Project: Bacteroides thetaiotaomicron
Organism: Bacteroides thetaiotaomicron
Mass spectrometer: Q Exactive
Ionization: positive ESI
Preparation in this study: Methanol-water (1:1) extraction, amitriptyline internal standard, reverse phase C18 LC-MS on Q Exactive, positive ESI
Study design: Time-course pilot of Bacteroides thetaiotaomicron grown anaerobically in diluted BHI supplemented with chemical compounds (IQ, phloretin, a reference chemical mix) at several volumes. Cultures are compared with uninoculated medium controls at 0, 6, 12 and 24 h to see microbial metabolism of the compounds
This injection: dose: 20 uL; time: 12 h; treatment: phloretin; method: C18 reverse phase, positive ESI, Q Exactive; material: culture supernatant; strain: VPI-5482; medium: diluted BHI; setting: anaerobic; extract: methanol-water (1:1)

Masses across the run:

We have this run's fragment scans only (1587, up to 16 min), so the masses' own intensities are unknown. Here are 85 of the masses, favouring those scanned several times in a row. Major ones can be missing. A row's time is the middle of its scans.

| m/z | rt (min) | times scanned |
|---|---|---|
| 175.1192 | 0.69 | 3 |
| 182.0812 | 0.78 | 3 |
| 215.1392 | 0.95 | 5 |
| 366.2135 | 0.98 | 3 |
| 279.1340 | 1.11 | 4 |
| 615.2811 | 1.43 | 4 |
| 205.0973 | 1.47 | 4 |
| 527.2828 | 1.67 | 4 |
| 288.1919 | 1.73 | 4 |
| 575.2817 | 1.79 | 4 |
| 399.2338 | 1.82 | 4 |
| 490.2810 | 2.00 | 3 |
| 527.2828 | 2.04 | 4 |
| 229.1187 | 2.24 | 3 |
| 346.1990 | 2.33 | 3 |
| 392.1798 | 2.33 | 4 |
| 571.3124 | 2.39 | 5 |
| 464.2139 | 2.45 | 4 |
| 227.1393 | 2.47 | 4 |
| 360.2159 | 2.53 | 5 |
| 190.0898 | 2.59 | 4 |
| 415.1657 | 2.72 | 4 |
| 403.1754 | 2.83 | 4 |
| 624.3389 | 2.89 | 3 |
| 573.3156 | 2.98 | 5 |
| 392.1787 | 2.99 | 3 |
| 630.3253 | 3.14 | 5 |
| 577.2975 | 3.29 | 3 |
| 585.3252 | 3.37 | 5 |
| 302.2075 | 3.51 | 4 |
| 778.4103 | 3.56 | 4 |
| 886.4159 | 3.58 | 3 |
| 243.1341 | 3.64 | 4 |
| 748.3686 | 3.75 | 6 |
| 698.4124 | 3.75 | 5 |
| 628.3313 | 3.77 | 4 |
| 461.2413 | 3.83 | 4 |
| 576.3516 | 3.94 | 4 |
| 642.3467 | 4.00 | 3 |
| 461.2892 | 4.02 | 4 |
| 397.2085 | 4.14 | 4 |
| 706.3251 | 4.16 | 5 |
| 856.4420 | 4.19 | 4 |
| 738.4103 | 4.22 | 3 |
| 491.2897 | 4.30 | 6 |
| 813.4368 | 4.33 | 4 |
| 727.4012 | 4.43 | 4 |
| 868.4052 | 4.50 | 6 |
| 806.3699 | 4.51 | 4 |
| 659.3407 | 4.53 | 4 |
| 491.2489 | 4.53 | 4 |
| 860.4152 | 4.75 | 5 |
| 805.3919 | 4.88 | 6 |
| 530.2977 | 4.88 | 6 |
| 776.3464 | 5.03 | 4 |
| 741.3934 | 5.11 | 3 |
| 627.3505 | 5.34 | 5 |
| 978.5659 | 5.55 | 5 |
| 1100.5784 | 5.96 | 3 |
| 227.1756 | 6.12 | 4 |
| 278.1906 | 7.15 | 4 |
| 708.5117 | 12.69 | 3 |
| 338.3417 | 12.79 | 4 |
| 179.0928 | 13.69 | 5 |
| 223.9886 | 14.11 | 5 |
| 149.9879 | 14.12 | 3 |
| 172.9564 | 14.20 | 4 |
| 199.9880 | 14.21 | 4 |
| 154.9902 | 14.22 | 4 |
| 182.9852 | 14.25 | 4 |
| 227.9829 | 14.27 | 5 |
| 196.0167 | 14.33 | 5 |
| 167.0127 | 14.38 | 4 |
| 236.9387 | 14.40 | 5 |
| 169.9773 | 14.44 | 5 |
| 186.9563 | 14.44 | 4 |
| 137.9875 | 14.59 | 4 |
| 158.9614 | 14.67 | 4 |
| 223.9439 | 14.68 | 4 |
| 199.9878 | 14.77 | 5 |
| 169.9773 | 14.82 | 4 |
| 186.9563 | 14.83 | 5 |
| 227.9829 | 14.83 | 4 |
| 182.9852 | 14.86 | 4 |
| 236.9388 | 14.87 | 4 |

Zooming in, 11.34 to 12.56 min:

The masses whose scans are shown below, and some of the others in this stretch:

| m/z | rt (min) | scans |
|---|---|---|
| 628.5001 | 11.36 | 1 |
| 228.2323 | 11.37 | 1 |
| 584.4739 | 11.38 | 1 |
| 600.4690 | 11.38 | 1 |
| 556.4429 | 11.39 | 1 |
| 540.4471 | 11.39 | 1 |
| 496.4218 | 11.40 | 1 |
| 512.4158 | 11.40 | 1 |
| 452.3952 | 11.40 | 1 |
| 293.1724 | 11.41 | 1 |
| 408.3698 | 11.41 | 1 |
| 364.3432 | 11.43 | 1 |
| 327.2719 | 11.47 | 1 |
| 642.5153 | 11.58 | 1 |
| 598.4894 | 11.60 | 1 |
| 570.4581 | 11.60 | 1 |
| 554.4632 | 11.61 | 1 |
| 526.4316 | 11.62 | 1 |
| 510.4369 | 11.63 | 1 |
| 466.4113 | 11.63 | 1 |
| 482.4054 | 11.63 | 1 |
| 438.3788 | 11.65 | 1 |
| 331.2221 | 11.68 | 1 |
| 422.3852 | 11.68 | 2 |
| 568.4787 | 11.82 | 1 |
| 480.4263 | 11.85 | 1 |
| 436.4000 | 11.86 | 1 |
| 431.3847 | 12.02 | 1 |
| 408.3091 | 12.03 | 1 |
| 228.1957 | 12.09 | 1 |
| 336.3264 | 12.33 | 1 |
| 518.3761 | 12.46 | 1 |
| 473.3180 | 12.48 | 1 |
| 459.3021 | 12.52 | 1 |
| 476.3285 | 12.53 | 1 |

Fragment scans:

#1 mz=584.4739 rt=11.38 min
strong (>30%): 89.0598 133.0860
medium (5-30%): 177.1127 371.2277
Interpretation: [M+NH4]+ of C30H62O9; a weak lead is CCCCCCCCCCCCCCOCCOCCOCCOCCOCCOCCOCCOCCO or something close to it. Class: Organooxygen compounds.
Assigned peaks: 89.0598 = C4H9O2+ | 133.0860 = C6H13O3+ | 177.1127 = C8H17O4+ | 371.2277 = C16H35O9+

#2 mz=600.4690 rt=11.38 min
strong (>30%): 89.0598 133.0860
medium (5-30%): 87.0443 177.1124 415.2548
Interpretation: Likely Polidocanol, CCCCCCCCCCCCOCCOCCOCCOCCOCCOCCOCCOCCOCCO or a close isomer (C30H62O10, [M+NH4]+). Class: Organooxygen compounds.
Assigned peaks: 87.0443 = C4H7O2+ | 89.0598 = C4H9O2+ | 133.0860 = C6H13O3+ | 177.1124 = C8H17O4+ | 415.2548 = C18H39O10+

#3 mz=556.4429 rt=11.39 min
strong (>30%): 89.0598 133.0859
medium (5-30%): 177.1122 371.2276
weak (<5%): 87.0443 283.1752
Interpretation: Likely Octaethylene glycol monododecyl ether, CCCCCCCCCCCCOCCOCCOCCOCCOCCOCCOCCOCCO or a close isomer (C28H58O9, [M+NH4]+). Class: Organooxygen compounds.
Assigned peaks: 87.0443 = C4H7O2+ | 89.0598 = C4H9O2+ | 133.0859 = C6H13O3+ | 177.1122 = C8H17O4+ | 283.1752 = C12H27O7+ | 371.2276 = C16H35O9+

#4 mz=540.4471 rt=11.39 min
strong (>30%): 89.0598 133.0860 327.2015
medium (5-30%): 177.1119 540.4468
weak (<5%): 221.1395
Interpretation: [M+NH4]+ of C28H58O8; a weak lead is CCCCCCCCCCCCCCOCCOCCOCCOCCOCCOCCOCCO or something close to it. Class: Organooxygen compounds.
Assigned peaks: 327.2015 = C14H31O8+ | 540.4468 = C28H62NO8+ precursor

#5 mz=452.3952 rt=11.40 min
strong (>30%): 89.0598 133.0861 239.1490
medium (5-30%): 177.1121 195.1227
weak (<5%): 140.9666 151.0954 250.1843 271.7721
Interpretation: Likely CCCCCCCCCCCCCCOCCOCCOCCOCCOCCO or a close isomer (C24H50O6, [M+NH4]+). Class: Organooxygen compounds.
Assigned peaks: 195.1227 = C8H19O5+ | 239.1490 = C10H23O6+

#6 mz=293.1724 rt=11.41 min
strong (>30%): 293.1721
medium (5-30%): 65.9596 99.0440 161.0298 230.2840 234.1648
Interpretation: Best ion formula, uncertain: C15H26NaO4+. This scan alone may not settle the call.

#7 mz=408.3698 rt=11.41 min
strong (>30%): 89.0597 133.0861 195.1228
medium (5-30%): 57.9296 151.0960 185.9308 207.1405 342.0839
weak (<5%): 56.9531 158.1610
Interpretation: C22H50NO5+; most likely C22H46O5 as [M+NH4]+. No structure assigned. Class: Organooxygen compounds.
Assigned peaks: 151.0960 = C6H15O4+ | 195.1228 = C8H19O5+
Structure candidates for C22H46O5 [M+NH4]+, most likely first: 2-[2-[2-(2-tetradecoxyethoxy)ethoxy]ethoxy]ethanol, CCCCCCCCCCCCCCOCCOCCOCCOCCO: 30% | CCCCCCCCCCCCC(C)OCCOCCOCCOCCO (in silico): 3% | something else: 67%

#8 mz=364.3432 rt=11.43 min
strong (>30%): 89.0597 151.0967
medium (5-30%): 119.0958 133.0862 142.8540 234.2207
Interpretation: [M+NH4]+ of C20H42O4; a weak lead is 2-[2-(2-tetradecoxyethoxy)ethoxy]ethanol, CCCCCCCCCCCCCCOCCOCCOCCO or something close to it. Class: Organooxygen compounds.
Assigned peaks: 151.0967 = C6H15O4+

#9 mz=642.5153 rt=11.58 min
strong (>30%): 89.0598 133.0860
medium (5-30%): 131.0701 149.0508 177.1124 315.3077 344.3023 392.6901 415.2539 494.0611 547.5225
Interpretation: C33H72NO10+; most likely C33H68O10 as [M+NH4]+. No structure assigned.
Assigned peaks: 89.0598 = C4H9O2+ | 131.0701 = C6H11O3+ | 133.0860 = C6H13O3+ | 177.1124 = C8H17O4+ | 415.2539 = C18H39O10+
Structure candidates for C33H68O10 [M+NH4]+, most likely first: CCCCCCCCCCCCCCCOCCOCCOCCOCCOCCOCCOCCOCCOCCO: 46% | CCCCCCCCCCCCCC(C)OCCOCCOCCOCCOCCOCCOCCOCCOCCO (in silico): 3% | something else: 51%

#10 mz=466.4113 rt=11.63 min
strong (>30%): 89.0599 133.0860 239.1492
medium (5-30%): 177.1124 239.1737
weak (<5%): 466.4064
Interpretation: C25H56NO6+; most likely C25H52O6 as [M+NH4]+. No structure assigned.
Assigned peaks: 239.1492 = C10H23O6+ | 466.4064 = C25H56NO6+ precursor
Structure candidates for C25H52O6 [M+NH4]+, most likely first: CCCCCCCCCCCCCCCOCCOCCOCCOCCOCCO: 29% | CCCCCCCCCCCCCC(C)OCCOCCOCCOCCOCCO (in silico): 6% | something else: 65%

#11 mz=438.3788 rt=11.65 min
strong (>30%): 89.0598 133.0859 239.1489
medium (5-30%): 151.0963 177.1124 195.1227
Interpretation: C23H52NO6+; most likely C23H48O6 as [M+NH4]+. No structure assigned. Class: Organooxygen compounds.
Assigned peaks: 151.0963 = C6H15O4+ | 195.1227 = C8H19O5+ | 239.1489 = C10H23O6+
Structure candidates for C23H48O6 [M+NH4]+, most likely first: 2-[2-[2-[2-(2-tridecoxyethoxy)ethoxy]ethoxy]ethoxy]ethanol, CCCCCCCCCCCCCOCCOCCOCCOCCOCCO: 20% | CCCCCCCCCCCC(C)OCCOCCOCCOCCOCCO (in silico): 11% | something else: 69%

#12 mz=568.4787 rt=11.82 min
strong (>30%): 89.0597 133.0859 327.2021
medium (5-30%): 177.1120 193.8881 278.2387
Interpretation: C30H66NO8+; most likely C30H62O8 as [M+NH4]+. No structure assigned.
Assigned peaks: 327.2021 = C14H31O8+
Structure candidates for C30H62O8 [M+NH4]+, most likely first: CCCCCCCCCCCCCCCCOCCOCCOCCOCCOCCOCCOCCO: 43% | CCCCCCCCC(CCCCCC)COCCOCCOCCOCCOCCOCCOCCO: 4% | something else: 53%

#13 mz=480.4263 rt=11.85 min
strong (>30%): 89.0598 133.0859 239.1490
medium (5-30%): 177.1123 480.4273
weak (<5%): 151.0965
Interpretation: [M+NH4]+ of C26H54O6; a weak lead is 2-[2-[2-[2-(2-hexadecoxyethoxy)ethoxy]ethoxy]ethoxy]ethanol, CCCCCCCCCCCCCCCCOCCOCCOCCOCCOCCO or something close to it. Class: Organooxygen compounds.
Assigned peaks: 151.0965 = C6H15O4+ | 239.1490 = C10H23O6+ | 480.4273 = C26H58NO6+ precursor

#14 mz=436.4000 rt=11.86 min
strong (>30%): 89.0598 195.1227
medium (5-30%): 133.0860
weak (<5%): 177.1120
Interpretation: [M+NH4]+ of C24H50O5; a weak lead is 2-[2-[2-(2-hexadecoxyethoxy)ethoxy]ethoxy]ethanol, CCCCCCCCCCCCCCCCOCCOCCOCCOCCO or something close to it. Class: Organooxygen compounds.
Assigned peaks: 195.1227 = C8H19O5+

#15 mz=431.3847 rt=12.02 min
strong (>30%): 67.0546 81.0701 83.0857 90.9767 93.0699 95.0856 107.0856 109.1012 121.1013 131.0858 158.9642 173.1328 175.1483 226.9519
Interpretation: Low-mass fragments fit 173.1328 C13H17+, 131.0858 C10H11+, 121.1013 C9H13+, 109.1012 C8H13+, 107.0856 C8H11+, 95.0856 C7H11+, 93.0699 C7H9+, 83.0857 C6H11+, 81.0701 C6H9+, 67.0546 C5H7+. No confident formula. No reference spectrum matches.

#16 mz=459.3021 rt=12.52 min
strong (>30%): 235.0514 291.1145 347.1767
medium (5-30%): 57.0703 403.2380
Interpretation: C28H44O3P+; most likely C28H43O3P as [M+H]+. No structure assigned. Class: Benzene and substituted derivatives.
Assigned peaks: 57.0703 = C4H9+ | 235.0514 = C12H12O3P+ | 291.1145 = C16H20O3P+ | 347.1767 = C20H28O3P+
Structure candidates for C28H43O3P [M+H]+, most likely first: bis(2,4-ditert-butylphenyl) hydrogen phosphite, CC(C)(C)c1ccc(OP(O)Oc2ccc(C(C)(C)C)cc2C(C)(C)C)c(C(C)(C)C)c1: 49% | bis(3,5-ditert-butylphenyl) hydrogen phosphite, CC(C)(C)c1cc(OP(O)Oc2cc(C(C)(C)C)cc(C(C)(C)C)c2)cc(C(C)(C)C)c1: 3% | bis(3,4-ditert-butylphenyl) hydrogen phosphite, CC(C)(C)c1ccc(OP(O)Oc2ccc(C(C)(C)C)c(C(C)(C)C)c2)cc1C(C)(C)C: 3% | something else: 45%

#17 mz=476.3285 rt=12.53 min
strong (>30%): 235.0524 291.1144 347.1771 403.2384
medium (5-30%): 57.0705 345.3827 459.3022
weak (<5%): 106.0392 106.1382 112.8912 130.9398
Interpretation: Comes out with scan 16, and the two masses fit one molecule, C28H43O3P, as [M+H]+ there and [M+NH4]+ here. Tentatively bis(2,4-ditert-butylphenyl) hydrogen phosphite, CC(C)(C)c1ccc(OP(O)Oc2ccc(C(C)(C)C)cc2C(C)(C)C)c(C(C)(C)C)c1 (C28H43O3P, [M+NH4]+). Class: Benzene and substituted derivatives.
Assigned peaks: 57.0705 = C4H9+ | 235.0524 = C12H12O3P+ | 291.1144 = C16H20O3P+ | 347.1771 = C20H28O3P+ | 403.2384 = C24H36O3P+ (loss of C4H11N) | 459.3022 = C28H44O3P+ (loss of NH3)
Structure candidates for C28H43O3P [M+NH4]+, most likely first: bis(2,4-ditert-butylphenyl) hydrogen phosphite, CC(C)(C)c1ccc(OP(O)Oc2ccc(C(C)(C)C)cc2C(C)(C)C)c(C(C)(C)C)c1: 57% | something else: 43%

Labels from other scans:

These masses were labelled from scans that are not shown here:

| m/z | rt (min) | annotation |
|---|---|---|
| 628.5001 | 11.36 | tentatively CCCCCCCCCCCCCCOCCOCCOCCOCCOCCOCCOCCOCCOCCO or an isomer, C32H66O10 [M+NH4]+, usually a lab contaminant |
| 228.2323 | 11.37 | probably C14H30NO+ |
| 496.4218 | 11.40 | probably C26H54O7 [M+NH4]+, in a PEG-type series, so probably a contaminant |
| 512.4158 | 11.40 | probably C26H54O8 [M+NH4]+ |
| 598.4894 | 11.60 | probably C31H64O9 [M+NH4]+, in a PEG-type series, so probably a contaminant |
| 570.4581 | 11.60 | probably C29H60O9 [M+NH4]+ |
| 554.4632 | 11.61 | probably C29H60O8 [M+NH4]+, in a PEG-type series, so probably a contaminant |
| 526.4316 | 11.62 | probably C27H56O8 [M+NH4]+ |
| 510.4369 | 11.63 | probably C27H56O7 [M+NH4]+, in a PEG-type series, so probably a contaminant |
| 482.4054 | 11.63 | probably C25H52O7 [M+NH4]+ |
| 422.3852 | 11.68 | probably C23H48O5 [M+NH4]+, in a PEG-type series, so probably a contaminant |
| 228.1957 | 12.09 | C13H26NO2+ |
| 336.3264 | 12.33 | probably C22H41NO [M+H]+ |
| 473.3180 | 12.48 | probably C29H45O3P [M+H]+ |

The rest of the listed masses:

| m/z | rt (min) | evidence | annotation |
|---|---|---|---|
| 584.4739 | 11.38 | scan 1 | tentatively CCCCCCCCCCCCCCOCCOCCOCCOCCOCCOCCOCCOCCO or an isomer, C30H62O9 [M+NH4]+, usually a lab contaminant |
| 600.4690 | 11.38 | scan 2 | likely Polidocanol or an isomer, C30H62O10 [M+NH4]+, usually a lab contaminant |
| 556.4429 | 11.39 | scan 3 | likely Octaethylene glycol monododecyl ether or an isomer, C28H58O9 [M+NH4]+, usually a lab contaminant |
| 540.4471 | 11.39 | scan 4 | tentatively CCCCCCCCCCCCCCOCCOCCOCCOCCOCCOCCOCCO or an isomer, C28H58O8 [M+NH4]+, usually a lab contaminant |
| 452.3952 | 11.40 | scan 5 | likely CCCCCCCCCCCCCCOCCOCCOCCOCCOCCO or an isomer, C24H50O6 [M+NH4]+, usually a lab contaminant |
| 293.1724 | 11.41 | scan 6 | tentatively C15H26NaO4+ |
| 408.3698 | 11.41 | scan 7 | probably C22H46O5 [M+NH4]+, in a PEG-type series, so probably a contaminant |
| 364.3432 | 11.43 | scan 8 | tentatively 2-[2-(2-tetradecoxyethoxy)ethoxy]ethanol or an isomer, C20H42O4 [M+NH4]+, usually a lab contaminant |
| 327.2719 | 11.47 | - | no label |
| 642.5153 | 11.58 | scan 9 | probably C33H68O10 [M+NH4]+, in a PEG-type series, so probably a contaminant |
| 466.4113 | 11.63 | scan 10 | probably C25H52O6 [M+NH4]+, in a PEG-type series, so probably a contaminant |
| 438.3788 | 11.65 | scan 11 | probably C23H48O6 [M+NH4]+ |
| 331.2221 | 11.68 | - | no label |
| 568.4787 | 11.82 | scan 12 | probably C30H62O8 [M+NH4]+ |
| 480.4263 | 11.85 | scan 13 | tentatively 2-[2-[2-[2-(2-hexadecoxyethoxy)ethoxy]ethoxy]ethoxy]ethanol or an isomer, C26H54O6 [M+NH4]+, usually a lab contaminant |
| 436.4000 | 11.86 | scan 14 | tentatively 2-[2-[2-(2-hexadecoxyethoxy)ethoxy]ethoxy]ethanol or an isomer, C24H50O5 [M+NH4]+, usually a lab contaminant |
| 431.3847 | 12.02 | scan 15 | no label |
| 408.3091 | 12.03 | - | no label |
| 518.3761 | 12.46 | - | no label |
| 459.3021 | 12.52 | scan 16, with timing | probably [M+H]+ of the molecule that gives 476.3285 (C28H43O3P), usually a lab contaminant |
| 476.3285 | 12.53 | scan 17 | tentatively bis(2,4-ditert-butylphenyl) hydrogen phosphite, C28H43O3P [M+NH4]+, usually a lab contaminant |

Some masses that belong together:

- At 12.53 min, 2 masses probably come from one molecule, tentatively bis(2,4-ditert-butylphenyl) hydrogen phosphite (C28H43O3P), usually a lab contaminant: 476.3285 [M+NH4]+ and 459.3021 [M+H]+.